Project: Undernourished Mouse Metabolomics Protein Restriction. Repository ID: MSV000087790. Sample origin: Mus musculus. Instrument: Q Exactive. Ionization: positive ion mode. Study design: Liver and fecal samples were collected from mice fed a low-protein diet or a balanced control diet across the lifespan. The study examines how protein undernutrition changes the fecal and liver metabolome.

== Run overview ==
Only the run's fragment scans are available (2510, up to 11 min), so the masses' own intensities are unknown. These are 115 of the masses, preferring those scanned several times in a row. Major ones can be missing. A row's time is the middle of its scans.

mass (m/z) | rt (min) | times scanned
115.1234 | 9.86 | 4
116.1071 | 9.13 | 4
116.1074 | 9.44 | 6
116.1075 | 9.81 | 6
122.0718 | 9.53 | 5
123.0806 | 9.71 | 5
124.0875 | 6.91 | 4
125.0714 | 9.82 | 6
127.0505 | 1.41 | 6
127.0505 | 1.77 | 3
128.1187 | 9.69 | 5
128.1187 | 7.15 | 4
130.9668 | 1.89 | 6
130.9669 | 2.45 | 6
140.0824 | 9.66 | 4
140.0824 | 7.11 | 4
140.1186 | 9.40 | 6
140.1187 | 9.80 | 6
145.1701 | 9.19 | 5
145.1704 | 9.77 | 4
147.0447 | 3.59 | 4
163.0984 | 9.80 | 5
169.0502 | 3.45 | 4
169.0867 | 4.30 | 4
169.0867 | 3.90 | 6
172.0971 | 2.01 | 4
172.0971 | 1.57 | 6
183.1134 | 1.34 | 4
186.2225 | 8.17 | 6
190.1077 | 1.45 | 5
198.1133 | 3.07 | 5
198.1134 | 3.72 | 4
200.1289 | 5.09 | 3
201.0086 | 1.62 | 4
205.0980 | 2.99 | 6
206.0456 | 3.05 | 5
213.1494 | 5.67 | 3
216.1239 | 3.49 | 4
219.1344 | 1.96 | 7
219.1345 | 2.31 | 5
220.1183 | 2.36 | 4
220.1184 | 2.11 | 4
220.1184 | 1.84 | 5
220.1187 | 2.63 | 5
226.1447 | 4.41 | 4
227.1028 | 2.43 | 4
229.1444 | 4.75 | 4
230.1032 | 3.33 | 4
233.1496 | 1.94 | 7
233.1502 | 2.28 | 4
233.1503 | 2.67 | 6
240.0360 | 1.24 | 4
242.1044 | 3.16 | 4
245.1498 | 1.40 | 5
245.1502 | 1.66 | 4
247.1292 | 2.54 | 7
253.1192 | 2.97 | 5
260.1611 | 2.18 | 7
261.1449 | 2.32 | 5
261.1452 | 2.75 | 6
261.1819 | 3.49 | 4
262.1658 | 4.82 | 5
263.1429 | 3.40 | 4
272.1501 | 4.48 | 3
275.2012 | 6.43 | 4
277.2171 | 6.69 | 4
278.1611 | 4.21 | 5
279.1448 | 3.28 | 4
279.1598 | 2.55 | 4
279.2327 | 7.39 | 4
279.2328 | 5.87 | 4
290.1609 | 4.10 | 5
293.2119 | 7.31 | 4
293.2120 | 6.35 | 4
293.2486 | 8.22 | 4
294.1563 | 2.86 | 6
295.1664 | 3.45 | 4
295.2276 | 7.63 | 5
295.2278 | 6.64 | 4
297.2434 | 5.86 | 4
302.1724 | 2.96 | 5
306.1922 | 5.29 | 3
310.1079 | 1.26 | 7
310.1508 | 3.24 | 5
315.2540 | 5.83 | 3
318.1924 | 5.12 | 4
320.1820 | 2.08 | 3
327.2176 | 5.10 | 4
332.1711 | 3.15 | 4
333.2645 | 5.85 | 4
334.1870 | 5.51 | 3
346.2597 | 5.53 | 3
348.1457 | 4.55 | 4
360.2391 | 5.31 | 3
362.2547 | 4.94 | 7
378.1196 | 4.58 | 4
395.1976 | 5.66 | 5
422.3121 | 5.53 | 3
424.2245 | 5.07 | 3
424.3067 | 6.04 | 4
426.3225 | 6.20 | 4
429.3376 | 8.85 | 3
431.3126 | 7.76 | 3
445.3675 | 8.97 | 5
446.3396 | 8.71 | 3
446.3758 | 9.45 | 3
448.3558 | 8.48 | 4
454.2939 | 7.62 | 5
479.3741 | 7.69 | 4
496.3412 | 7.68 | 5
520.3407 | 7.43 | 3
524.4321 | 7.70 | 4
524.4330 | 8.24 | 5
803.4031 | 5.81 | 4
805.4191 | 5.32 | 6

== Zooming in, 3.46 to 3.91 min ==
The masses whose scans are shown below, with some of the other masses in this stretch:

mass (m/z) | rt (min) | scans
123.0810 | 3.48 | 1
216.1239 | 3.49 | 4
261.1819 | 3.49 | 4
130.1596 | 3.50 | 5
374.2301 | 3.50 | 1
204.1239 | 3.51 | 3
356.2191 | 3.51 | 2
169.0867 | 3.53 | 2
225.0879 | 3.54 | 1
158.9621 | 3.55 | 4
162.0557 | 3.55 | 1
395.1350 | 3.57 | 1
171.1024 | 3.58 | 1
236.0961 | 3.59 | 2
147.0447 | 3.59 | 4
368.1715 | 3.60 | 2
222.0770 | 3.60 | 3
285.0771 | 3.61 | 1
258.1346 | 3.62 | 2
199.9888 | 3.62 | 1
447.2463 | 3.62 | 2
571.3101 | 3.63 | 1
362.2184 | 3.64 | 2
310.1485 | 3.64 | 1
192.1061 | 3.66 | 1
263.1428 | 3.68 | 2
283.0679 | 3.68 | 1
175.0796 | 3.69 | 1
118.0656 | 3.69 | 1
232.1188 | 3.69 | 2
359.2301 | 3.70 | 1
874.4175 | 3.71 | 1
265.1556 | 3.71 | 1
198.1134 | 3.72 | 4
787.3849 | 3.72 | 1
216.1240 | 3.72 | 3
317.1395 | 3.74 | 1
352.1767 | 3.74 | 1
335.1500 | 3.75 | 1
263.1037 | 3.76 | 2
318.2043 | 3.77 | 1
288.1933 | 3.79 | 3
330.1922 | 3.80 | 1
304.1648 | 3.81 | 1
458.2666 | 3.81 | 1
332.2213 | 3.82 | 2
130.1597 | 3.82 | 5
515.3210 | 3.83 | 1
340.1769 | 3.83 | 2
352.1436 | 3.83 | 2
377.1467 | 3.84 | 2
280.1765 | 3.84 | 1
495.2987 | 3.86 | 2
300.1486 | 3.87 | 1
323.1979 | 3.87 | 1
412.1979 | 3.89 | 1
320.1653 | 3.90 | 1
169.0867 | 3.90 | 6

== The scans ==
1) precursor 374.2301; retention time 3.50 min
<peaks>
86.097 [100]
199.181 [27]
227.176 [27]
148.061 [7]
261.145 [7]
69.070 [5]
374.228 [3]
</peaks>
Tentatively Ile-Ile-Glu, CCC(C)C(N)C(=O)NC(C(=O)NC(CCC(=O)O)C(=O)O)C(C)CC or a related isomer (C17H31N3O6, [M+H]+). (p = 0.51).
Peak assignments:
  m/z 374.228 C17H32N3O6+ precursor
  m/z 261.145 C11H21N2O5+
  m/z 227.176 C12H23N2O2+
  m/z 199.181 C11H23N2O+
  m/z 148.061 C5H10NO4+
  m/z 86.097 C5H12N+
  m/z 69.070 C5H9+
Candidates for C17H31N3O6 [M+H]+, with the chance of each:
  0.17 Ile-Ile-Glu, CCC(C)C(N)C(=O)NC(C(=O)NC(CCC(=O)O)C(=O)O)C(C)CC
  0.10 Leu-Leu-Glu, CC(C)CC(N)C(=O)NC(CC(C)C)C(=O)NC(CCC(=O)O)C(=O)O
  0.07 Ile-Leu-Glu, CCC(C)C(N)C(=O)NC(CC(C)C)C(=O)NC(CCC(=O)O)C(=O)O
  0.05 Leu-Ile-Glu, CCC(C)C(NC(=O)C(N)CC(C)C)C(=O)NC(CCC(=O)O)C(=O)O
  0.61 other

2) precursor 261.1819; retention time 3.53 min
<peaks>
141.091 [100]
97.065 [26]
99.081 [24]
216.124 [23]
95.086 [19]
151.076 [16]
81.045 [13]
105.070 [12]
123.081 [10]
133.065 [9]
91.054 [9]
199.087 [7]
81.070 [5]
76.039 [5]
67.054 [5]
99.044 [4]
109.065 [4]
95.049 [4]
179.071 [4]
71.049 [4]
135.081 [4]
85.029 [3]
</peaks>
Best ion formula, uncertain: C12H25N2O4+. (p = 0.58).
Peak assignments:
  m/z 216.124 C10H18NO4+ loss of C2H7N
  m/z 151.076 C9H11O2+
  m/z 141.091 C8H13O2+
  m/z 133.065 C9H9O+
  m/z 123.081 C8H11O+
  m/z 105.070 C8H9+
  m/z 99.081 C6H11O+
  m/z 99.044 C5H7O2+
  m/z 97.065 C6H9O+
  m/z 95.086 C7H11+
  m/z 91.054 C7H7+
  m/z 81.070 C6H9+
  m/z 81.045 C4H5N2+
  m/z 76.039 C2H6NO2+
  m/z 67.054 C5H7+

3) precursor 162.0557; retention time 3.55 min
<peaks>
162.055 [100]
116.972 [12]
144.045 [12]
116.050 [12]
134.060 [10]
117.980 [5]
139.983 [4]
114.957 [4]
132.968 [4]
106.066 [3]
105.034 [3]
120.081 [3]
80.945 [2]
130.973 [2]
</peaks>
Ion C9H8NO2+, likely [M+H]+ of C9H7NO2; structure open. (p = 0.94). Likely class: Quinolines and derivatives.
Peak assignments:
  m/z 162.055 C9H8NO2+ precursor
  m/z 144.045 C9H6NO+ loss of H2O
  m/z 134.060 C8H8NO+ loss of CO
  m/z 116.050 C8H6N+ loss of CH2O2
  m/z 106.066 C7H8N+ loss of C2O2
  m/z 105.034 C7H5O+ loss of C2H3NO
Candidates for C9H7NO2 [M+H]+, with the chance of each:
  0.22 2,8-Quinolinediol, O=c1ccc2cccc(O)c2[nH]1
  0.07 3-hydroxy-1H-quinolin-2-one, O=c1[nH]c2ccccc2cc1O
  0.07 quinoline-2,6-diol, Oc1ccc2nc(O)ccc2c1
  0.06 2,4-Quinolinediol, Oc1cc(O)c2ccccc2n1
  0.58 other

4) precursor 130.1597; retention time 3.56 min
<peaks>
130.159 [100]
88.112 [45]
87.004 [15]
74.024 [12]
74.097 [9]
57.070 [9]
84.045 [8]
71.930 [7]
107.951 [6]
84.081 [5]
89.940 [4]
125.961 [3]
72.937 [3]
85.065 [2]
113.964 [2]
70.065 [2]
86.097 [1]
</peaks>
Best ion formula, uncertain: C8H20N+. (p = 0.78).
Peak assignments:
  m/z 130.159 C8H20N+ precursor
  m/z 88.112 C5H14N+ loss of C3H6
  m/z 74.097 C4H12N+ loss of C4H8
  m/z 57.070 C4H9+ loss of C4H11N

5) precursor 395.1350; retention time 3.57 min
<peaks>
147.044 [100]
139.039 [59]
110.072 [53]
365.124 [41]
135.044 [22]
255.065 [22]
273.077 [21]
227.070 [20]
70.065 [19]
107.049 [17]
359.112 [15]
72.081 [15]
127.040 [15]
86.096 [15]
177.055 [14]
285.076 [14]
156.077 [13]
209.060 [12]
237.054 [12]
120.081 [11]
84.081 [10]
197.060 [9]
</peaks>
Mass differences fit CH2O to 365.124. Fragments with one fitting formula: 156.077 C6H10N3O2+, 139.039 C7H7O3+, 127.040 C6H7O3+, 120.081 C8H10N+, 110.072 C5H8N3+, 107.049 C7H7O+, 86.096 C5H12N+, 84.081 C5H10N+, 72.081 C4H10N+, 70.065 C4H8N+. Possible markers: 110.072 (histidine immonium), 70.065 (proline immonium).

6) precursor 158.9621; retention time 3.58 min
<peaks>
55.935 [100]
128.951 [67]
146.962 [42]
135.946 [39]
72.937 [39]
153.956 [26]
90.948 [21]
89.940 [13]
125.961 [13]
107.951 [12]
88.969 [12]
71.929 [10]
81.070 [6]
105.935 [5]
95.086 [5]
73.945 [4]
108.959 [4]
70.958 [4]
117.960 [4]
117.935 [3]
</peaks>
Likely salt cluster ion. (p = 0.80)

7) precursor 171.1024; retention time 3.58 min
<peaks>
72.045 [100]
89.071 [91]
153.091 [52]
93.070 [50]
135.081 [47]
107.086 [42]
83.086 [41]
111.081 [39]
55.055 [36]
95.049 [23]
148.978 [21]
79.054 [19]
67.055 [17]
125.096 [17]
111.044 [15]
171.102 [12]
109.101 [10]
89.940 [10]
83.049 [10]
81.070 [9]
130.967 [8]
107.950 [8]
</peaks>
Ion C9H15O3+, likely [M+H]+ of C9H14O3; structure open. (p = 0.80).
Peak assignments:
  m/z 171.102 C9H15O3+ precursor
  m/z 153.091 C9H13O2+ loss of H2O
  m/z 135.081 C9H11O+ loss of 2 H2O
  m/z 125.096 C8H13O+ loss of CH2O2
  m/z 111.081 C7H11O+ loss of C2H4O2
  m/z 111.044 C6H7O2+ loss of C3H8O
  m/z 109.101 C8H13+ loss of CH2O3
  m/z 107.086 C8H11+ loss of CH2O2 + H2O
  m/z 95.049 C6H7O+ loss of C3H8O2
  m/z 93.070 C7H9+ loss of C2H6O3
  m/z 83.086 C6H11+ loss of C3H4O3
  m/z 83.049 C5H7O+ loss of C4H8O2
  m/z 81.070 C6H9+ loss of C3H6O3
  m/z 79.054 C6H7+ loss of C3H8O3
  m/z 67.055 C5H7+
  m/z 55.055 C4H7+

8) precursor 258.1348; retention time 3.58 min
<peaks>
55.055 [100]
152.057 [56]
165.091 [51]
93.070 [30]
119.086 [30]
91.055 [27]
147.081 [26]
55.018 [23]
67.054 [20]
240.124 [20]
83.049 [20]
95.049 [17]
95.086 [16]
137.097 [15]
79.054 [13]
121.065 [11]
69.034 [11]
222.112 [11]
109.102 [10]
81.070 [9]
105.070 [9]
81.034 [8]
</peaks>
A weak lead: FA 10:2;O2 amide of glycine, C12H19NO5, [M+H]+. (p = 0.51).
Peak assignments:
  m/z 240.124 C12H18NO4+ loss of H2O
  m/z 222.112 C12H16NO3+ loss of 2 H2O
  m/z 165.091 C10H13O2+ loss of C2H7NO3
  m/z 147.081 C10H11O+
  m/z 137.097 C9H13O+
  m/z 121.065 C8H9O+
  m/z 119.086 C9H11+
  m/z 109.102 C8H13+
  m/z 105.070 C8H9+
  m/z 95.086 C7H11+
  m/z 95.049 C6H7O+
  m/z 93.070 C7H9+
  m/z 91.055 C7H7+
  m/z 83.049 C5H7O+
  m/z 81.070 C6H9+
  m/z 81.034 C5H5O+
  m/z 79.054 C6H7+
  m/z 69.034 C4H5O+
  m/z 67.054 C5H7+
  m/z 55.055 C4H7+
  m/z 55.018 C3H3O+

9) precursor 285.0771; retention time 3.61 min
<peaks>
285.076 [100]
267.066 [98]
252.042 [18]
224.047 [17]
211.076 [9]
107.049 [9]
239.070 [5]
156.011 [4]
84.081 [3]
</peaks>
Ion C16H13O5+, likely [M+H]+ of C16H12O5; structure open. (p = 0.88).
Peak assignments:
  m/z 285.076 C16H13O5+ precursor
  m/z 267.066 C16H11O4+ loss of H2O
  m/z 252.042 C15H8O4+•
  m/z 239.070 C15H11O3+ loss of CH2O2
  m/z 224.047 C14H8O3+•
  m/z 211.076 C14H11O2+ loss of C2H2O3
  m/z 107.049 C7H7O+

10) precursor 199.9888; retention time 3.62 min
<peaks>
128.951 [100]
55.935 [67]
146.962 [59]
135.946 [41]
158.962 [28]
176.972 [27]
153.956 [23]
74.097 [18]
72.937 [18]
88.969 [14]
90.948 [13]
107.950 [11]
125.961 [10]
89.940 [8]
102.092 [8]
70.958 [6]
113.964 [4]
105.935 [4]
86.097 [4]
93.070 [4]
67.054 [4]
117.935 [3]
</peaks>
Likely inorganic or metal-containing ion. (p = 0.80)

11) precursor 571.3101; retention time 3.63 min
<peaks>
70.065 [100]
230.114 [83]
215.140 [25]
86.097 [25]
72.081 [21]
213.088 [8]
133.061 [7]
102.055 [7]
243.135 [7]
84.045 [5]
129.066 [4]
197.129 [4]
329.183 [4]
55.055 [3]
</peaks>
Fragments with one fitting formula: 102.055 C4H8NO2+, 86.097 C5H12N+, 72.081 C4H10N+, 70.065 C4H8N+. Possible markers: 86.097 (leucine or isoleucine immonium), 70.065 (proline immonium).

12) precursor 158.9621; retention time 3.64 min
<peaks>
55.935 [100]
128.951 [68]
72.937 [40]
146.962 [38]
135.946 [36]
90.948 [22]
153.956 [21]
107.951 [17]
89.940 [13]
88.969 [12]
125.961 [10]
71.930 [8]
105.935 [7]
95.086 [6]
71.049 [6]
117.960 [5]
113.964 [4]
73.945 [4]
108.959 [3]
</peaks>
Likely salt cluster ion. (p = 0.80)

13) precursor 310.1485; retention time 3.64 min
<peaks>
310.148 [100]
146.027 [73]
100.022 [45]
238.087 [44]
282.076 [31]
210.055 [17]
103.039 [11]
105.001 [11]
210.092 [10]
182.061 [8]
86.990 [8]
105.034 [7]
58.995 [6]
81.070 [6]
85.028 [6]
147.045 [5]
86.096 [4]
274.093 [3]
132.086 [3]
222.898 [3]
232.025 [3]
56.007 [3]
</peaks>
Fragments with one fitting formula: 103.039 C4H7O3+, 86.096 C5H12N+, 85.028 C4H5O2+, 81.070 C6H9+.

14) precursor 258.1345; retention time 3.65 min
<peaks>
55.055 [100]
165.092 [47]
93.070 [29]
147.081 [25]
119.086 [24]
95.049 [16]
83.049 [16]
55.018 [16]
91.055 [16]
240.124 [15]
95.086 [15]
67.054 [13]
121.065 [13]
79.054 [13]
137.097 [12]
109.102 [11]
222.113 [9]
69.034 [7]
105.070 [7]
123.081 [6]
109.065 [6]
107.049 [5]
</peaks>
A weak lead: FA 10:2;O2 amide of glycine, C12H19NO5, [M+H]+. (p = 0.51).
Peak assignments:
  m/z 240.124 C12H18NO4+ loss of H2O
  m/z 222.113 C12H16NO3+ loss of 2 H2O
  m/z 165.092 C10H13O2+ loss of C2H7NO3
  m/z 147.081 C10H11O+
  m/z 137.097 C9H13O+
  m/z 123.081 C8H11O+
  m/z 121.065 C8H9O+
  m/z 119.086 C9H11+
  m/z 109.102 C8H13+
  m/z 109.065 C7H9O+
  m/z 107.049 C7H7O+
  m/z 105.070 C8H9+
  m/z 95.086 C7H11+
  m/z 95.049 C6H7O+
  m/z 93.070 C7H9+
  m/z 91.055 C7H7+
  m/z 83.049 C5H7O+
  m/z 79.054 C6H7+
  m/z 69.034 C4H5O+
  m/z 67.054 C5H7+
  m/z 55.055 C4H7+
  m/z 55.018 C3H3O+

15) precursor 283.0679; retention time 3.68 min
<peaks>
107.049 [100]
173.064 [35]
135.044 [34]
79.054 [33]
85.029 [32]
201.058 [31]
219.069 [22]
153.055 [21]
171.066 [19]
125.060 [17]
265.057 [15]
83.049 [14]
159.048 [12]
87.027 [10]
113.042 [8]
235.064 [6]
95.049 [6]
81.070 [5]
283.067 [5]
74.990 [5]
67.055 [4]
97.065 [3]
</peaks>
Formula candidates: C10H19O5S2+ 0.35. Mass differences fit H2O to 265.057. Fragments with one fitting formula: 153.055 C8H9O3+, 125.060 C7H9O2+, 107.049 C7H7O+, 95.049 C6H7O+, 85.029 C4H5O2+, 83.049 C5H7O+, 79.054 C6H7+.

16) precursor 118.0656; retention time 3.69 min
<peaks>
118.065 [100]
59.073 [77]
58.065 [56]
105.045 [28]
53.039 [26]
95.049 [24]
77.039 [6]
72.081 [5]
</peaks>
Composition C8H8N+; not identified further.

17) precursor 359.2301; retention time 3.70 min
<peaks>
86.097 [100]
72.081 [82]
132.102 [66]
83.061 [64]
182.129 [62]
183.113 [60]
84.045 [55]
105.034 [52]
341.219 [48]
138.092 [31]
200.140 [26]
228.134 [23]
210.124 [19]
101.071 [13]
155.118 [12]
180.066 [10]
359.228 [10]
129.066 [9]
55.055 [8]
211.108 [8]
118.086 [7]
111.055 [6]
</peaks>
Tentatively Gln-Val-Leu, CC(C)CC(NC(=O)C(NC(=O)C(N)CCC(N)=O)C(C)C)C(=O)O or a related isomer (C16H30N4O5, [M+H]+). (p = 0.51).
Peak assignments:
  m/z 359.228 C16H31N4O5+ precursor
  m/z 341.219 C16H29N4O4+ loss of H2O
  m/z 228.134 C10H18N3O3+
  m/z 211.108 C10H15N2O3+
  m/z 210.124 C10H16N3O2+
  m/z 200.140 C9H18N3O2+
  m/z 183.113 C9H15N2O2+
  m/z 182.129 C9H16N3O+
  m/z 180.066 C9H10NO3+
  m/z 155.118 C8H15N2O+
  m/z 138.092 C8H12NO+
  m/z 132.102 C6H14NO2+
  m/z 129.066 C5H9N2O2+
  m/z 118.086 C5H12NO2+
  m/z 111.055 C5H7N2O+
  m/z 105.034 C7H5O+
  m/z 101.071 C4H9N2O+
  m/z 86.097 C5H12N+
  m/z 84.045 C4H6NO+
  m/z 83.061 C4H7N2+
  m/z 72.081 C4H10N+
  m/z 55.055 C4H7+
Candidates for C16H30N4O5 [M+H]+, with the chance of each:
  0.26 Gln-Val-Leu, CC(C)CC(NC(=O)C(NC(=O)C(N)CCC(N)=O)C(C)C)C(=O)O
  0.07 Gln-Val-Ile, CCC(C)C(NC(=O)C(NC(=O)C(N)CCC(N)=O)C(C)C)C(=O)O
  0.67 other

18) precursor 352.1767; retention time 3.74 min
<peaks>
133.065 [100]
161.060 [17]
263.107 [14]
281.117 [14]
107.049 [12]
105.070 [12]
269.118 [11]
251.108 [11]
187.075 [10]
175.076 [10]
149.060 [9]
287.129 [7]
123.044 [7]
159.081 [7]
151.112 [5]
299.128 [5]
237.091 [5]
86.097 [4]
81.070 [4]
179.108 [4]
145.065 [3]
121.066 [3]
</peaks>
Ion C18H26NO6+, likely [M+NH4]+ of C18H22O6; structure open. (p = 0.87).
Peak assignments:
  m/z 299.128 C18H19O4+ loss of 2 H2O + NH3
  m/z 287.129 C17H19O4+
  m/z 281.117 C18H17O3+
  m/z 269.118 C17H17O3+
  m/z 263.107 C18H15O2+
  m/z 251.108 C17H15O2+
  m/z 237.091 C16H13O2+
  m/z 187.075 C12H11O2+
  m/z 175.076 C11H11O2+
  m/z 161.060 C10H9O2+
  m/z 159.081 C11H11O+
  m/z 151.112 C10H15O+
  m/z 149.060 C9H9O2+
  m/z 133.065 C9H9O+
  m/z 123.044 C7H7O2+
  m/z 107.049 C7H7O+
  m/z 105.070 C8H9+
  m/z 81.070 C6H9+

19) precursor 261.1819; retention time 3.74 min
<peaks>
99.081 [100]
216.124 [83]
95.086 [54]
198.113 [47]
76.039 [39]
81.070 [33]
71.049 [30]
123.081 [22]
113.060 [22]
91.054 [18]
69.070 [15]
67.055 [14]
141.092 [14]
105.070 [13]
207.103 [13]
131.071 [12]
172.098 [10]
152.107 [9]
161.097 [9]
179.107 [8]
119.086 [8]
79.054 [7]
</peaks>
Best ion formula, uncertain: C12H25N2O4+. (p = 0.57).
Peak assignments:
  m/z 216.124 C10H18NO4+ loss of C2H7N
  m/z 198.113 C10H16NO3+
  m/z 179.107 C11H15O2+
  m/z 172.098 C8H14NO3+ loss of C4H11NO
  m/z 161.097 C11H13O+
  m/z 152.107 C9H14NO+
  m/z 141.092 C8H13O2+
  m/z 131.071 C6H11O3+
  m/z 123.081 C8H11O+
  m/z 119.086 C9H11+
  m/z 113.060 C6H9O2+
  m/z 105.070 C8H9+
  m/z 99.081 C6H11O+
  m/z 95.086 C7H11+
  m/z 91.054 C7H7+
  m/z 81.070 C6H9+
  m/z 79.054 C6H7+
  m/z 76.039 C2H6NO2+
  m/z 71.049 C4H7O+
  m/z 69.070 C5H9+
  m/z 67.055 C5H7+

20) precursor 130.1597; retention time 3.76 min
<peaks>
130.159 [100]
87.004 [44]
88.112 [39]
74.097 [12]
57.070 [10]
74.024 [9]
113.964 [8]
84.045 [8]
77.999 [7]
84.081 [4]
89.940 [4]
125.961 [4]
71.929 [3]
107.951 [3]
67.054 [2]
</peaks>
Composition C8H20N+; not identified further.

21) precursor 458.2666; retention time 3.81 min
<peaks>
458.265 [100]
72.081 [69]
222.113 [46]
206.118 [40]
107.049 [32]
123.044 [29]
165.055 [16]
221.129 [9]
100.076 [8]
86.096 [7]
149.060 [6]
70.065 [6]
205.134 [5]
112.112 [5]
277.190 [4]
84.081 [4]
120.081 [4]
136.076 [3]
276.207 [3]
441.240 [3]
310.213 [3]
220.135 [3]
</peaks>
Ion C25H36N3O5+, likely [M+H]+ of C25H35N3O5; structure open. (p = 0.97). Likely class: Phenols.
Peak assignments:
  m/z 458.265 C25H36N3O5+ precursor
  m/z 441.240 C25H33N2O5+ loss of NH3
  m/z 276.207 C16H26N3O+
  m/z 222.113 C12H16NO3+
  m/z 221.129 C12H17N2O2+
  m/z 206.118 C12H16NO2+
  m/z 205.134 C12H17N2O+
  m/z 165.055 C9H9O3+
  m/z 149.060 C9H9O2+
  m/z 136.076 C8H10NO+
  m/z 123.044 C7H7O2+
  m/z 120.081 C8H10N+
  m/z 112.112 C7H14N+
  m/z 107.049 C7H7O+
  m/z 100.076 C5H10NO+
  m/z 86.096 C5H12N+
  m/z 84.081 C5H10N+
  m/z 72.081 C4H10N+
  m/z 70.065 C4H8N+
Candidates for C25H35N3O5 [M+H]+, with the chance of each:
  0.10 NCCCCN(CCCNC(=O)CCc1ccc(O)cc1)C(=O)CCc1ccc(O)c(O)c1 (in silico)
  0.06 NCCCCN(CCCNC(=O)CCc1ccc(O)c(O)c1)C(=O)CCc1ccc(O)cc1 (in silico)
  0.84 other

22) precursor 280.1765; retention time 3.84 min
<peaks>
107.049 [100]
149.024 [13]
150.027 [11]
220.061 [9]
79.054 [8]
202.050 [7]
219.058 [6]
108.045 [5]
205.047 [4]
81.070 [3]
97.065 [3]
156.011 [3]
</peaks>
Formula candidates: C12H26NO6+ 0.55. If C12H26NO6+: assigned product ions: 107.049 C7H7O+, 79.054 C6H7+.

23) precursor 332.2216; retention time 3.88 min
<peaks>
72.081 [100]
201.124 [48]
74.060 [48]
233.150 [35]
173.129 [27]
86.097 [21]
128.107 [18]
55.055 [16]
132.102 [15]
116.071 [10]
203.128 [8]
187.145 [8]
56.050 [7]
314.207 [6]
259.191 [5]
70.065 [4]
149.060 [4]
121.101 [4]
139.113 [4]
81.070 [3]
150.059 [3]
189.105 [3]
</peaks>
Fragments with one fitting formula: 132.102 C6H14NO2+, 128.107 C7H14NO+, 116.071 C5H10NO2+, 86.097 C5H12N+, 74.060 C3H8NO+, 72.081 C4H10N+, 56.050 C3H6N+, 55.055 C4H7+. Possible markers: 86.097 (leucine or isoleucine immonium).

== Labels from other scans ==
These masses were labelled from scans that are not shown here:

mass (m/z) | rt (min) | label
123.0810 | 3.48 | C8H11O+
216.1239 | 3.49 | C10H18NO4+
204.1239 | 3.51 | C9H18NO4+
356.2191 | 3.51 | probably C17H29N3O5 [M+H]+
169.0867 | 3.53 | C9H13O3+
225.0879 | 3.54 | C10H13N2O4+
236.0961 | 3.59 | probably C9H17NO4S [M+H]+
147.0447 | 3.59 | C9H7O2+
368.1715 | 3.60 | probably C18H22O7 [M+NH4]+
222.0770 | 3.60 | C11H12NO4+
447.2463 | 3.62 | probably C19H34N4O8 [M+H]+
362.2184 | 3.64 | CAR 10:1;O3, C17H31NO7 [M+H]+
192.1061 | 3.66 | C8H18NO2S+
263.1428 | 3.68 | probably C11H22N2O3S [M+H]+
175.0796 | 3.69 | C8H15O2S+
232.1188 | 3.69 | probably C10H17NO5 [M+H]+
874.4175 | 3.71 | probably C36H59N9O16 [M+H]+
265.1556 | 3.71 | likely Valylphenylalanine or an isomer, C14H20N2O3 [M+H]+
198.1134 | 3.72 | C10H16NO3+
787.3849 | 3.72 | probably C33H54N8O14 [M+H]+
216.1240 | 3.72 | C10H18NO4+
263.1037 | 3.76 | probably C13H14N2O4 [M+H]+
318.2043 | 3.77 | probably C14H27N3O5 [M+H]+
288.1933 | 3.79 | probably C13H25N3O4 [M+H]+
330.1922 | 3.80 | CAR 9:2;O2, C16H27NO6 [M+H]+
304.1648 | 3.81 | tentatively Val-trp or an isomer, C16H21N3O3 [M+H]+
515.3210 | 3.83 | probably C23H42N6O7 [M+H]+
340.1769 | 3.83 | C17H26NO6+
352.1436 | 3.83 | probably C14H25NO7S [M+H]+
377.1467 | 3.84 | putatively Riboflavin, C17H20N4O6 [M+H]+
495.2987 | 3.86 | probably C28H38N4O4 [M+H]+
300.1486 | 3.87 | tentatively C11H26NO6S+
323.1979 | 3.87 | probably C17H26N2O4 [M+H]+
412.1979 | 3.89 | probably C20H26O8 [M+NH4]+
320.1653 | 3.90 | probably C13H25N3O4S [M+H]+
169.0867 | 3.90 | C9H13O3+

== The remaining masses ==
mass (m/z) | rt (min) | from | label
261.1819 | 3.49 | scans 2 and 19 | tentatively C12H25N2O4+
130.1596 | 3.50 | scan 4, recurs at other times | tentatively C8H20N+ (perhaps background, or a peak's tail)
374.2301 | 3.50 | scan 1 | tentatively Ile-Ile-Glu or an isomer, C17H31N3O6 [M+H]+
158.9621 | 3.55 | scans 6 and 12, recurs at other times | probably a salt cluster ion (perhaps background, or a peak's tail)
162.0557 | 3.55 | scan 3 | probably C9H7NO2 [M+H]+
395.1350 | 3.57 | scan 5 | unlabelled
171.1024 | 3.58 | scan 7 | probably C9H14O3 [M+H]+
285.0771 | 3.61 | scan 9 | probably C16H12O5 [M+H]+
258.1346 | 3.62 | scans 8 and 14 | tentatively FA 10:2;O2 amide of glycine, C12H19NO5 [M+H]+
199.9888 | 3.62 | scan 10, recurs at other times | probably an inorganic or metal-containing ion (perhaps background, or a peak's tail)
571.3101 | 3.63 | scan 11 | unlabelled
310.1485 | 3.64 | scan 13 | unlabelled
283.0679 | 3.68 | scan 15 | unlabelled
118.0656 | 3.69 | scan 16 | probably C8H8N+
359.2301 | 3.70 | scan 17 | tentatively Gln-Val-Leu or an isomer, C16H30N4O5 [M+H]+
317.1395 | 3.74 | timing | probably [M+H-H2O]+ of the molecule that gives 352.1767 (C18H22O6)
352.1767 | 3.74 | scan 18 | probably C18H22O6 [M+NH4]+
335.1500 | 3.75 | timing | probably [M+H]+ of the molecule that gives 352.1767 (C18H22O6)
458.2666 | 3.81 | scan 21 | probably C25H35N3O5 [M+H]+
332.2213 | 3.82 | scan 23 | unlabelled
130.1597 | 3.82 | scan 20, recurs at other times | probably C8H20N+ (perhaps background, or a peak's tail)
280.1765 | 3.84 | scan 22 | unlabelled

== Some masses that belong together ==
- At 3.74 min, 3 masses probably come from one molecule, C18H22O6: 352.1767 [M+NH4]+, 335.1500 [M+H]+ and 317.1395 [M+H-H2O]+.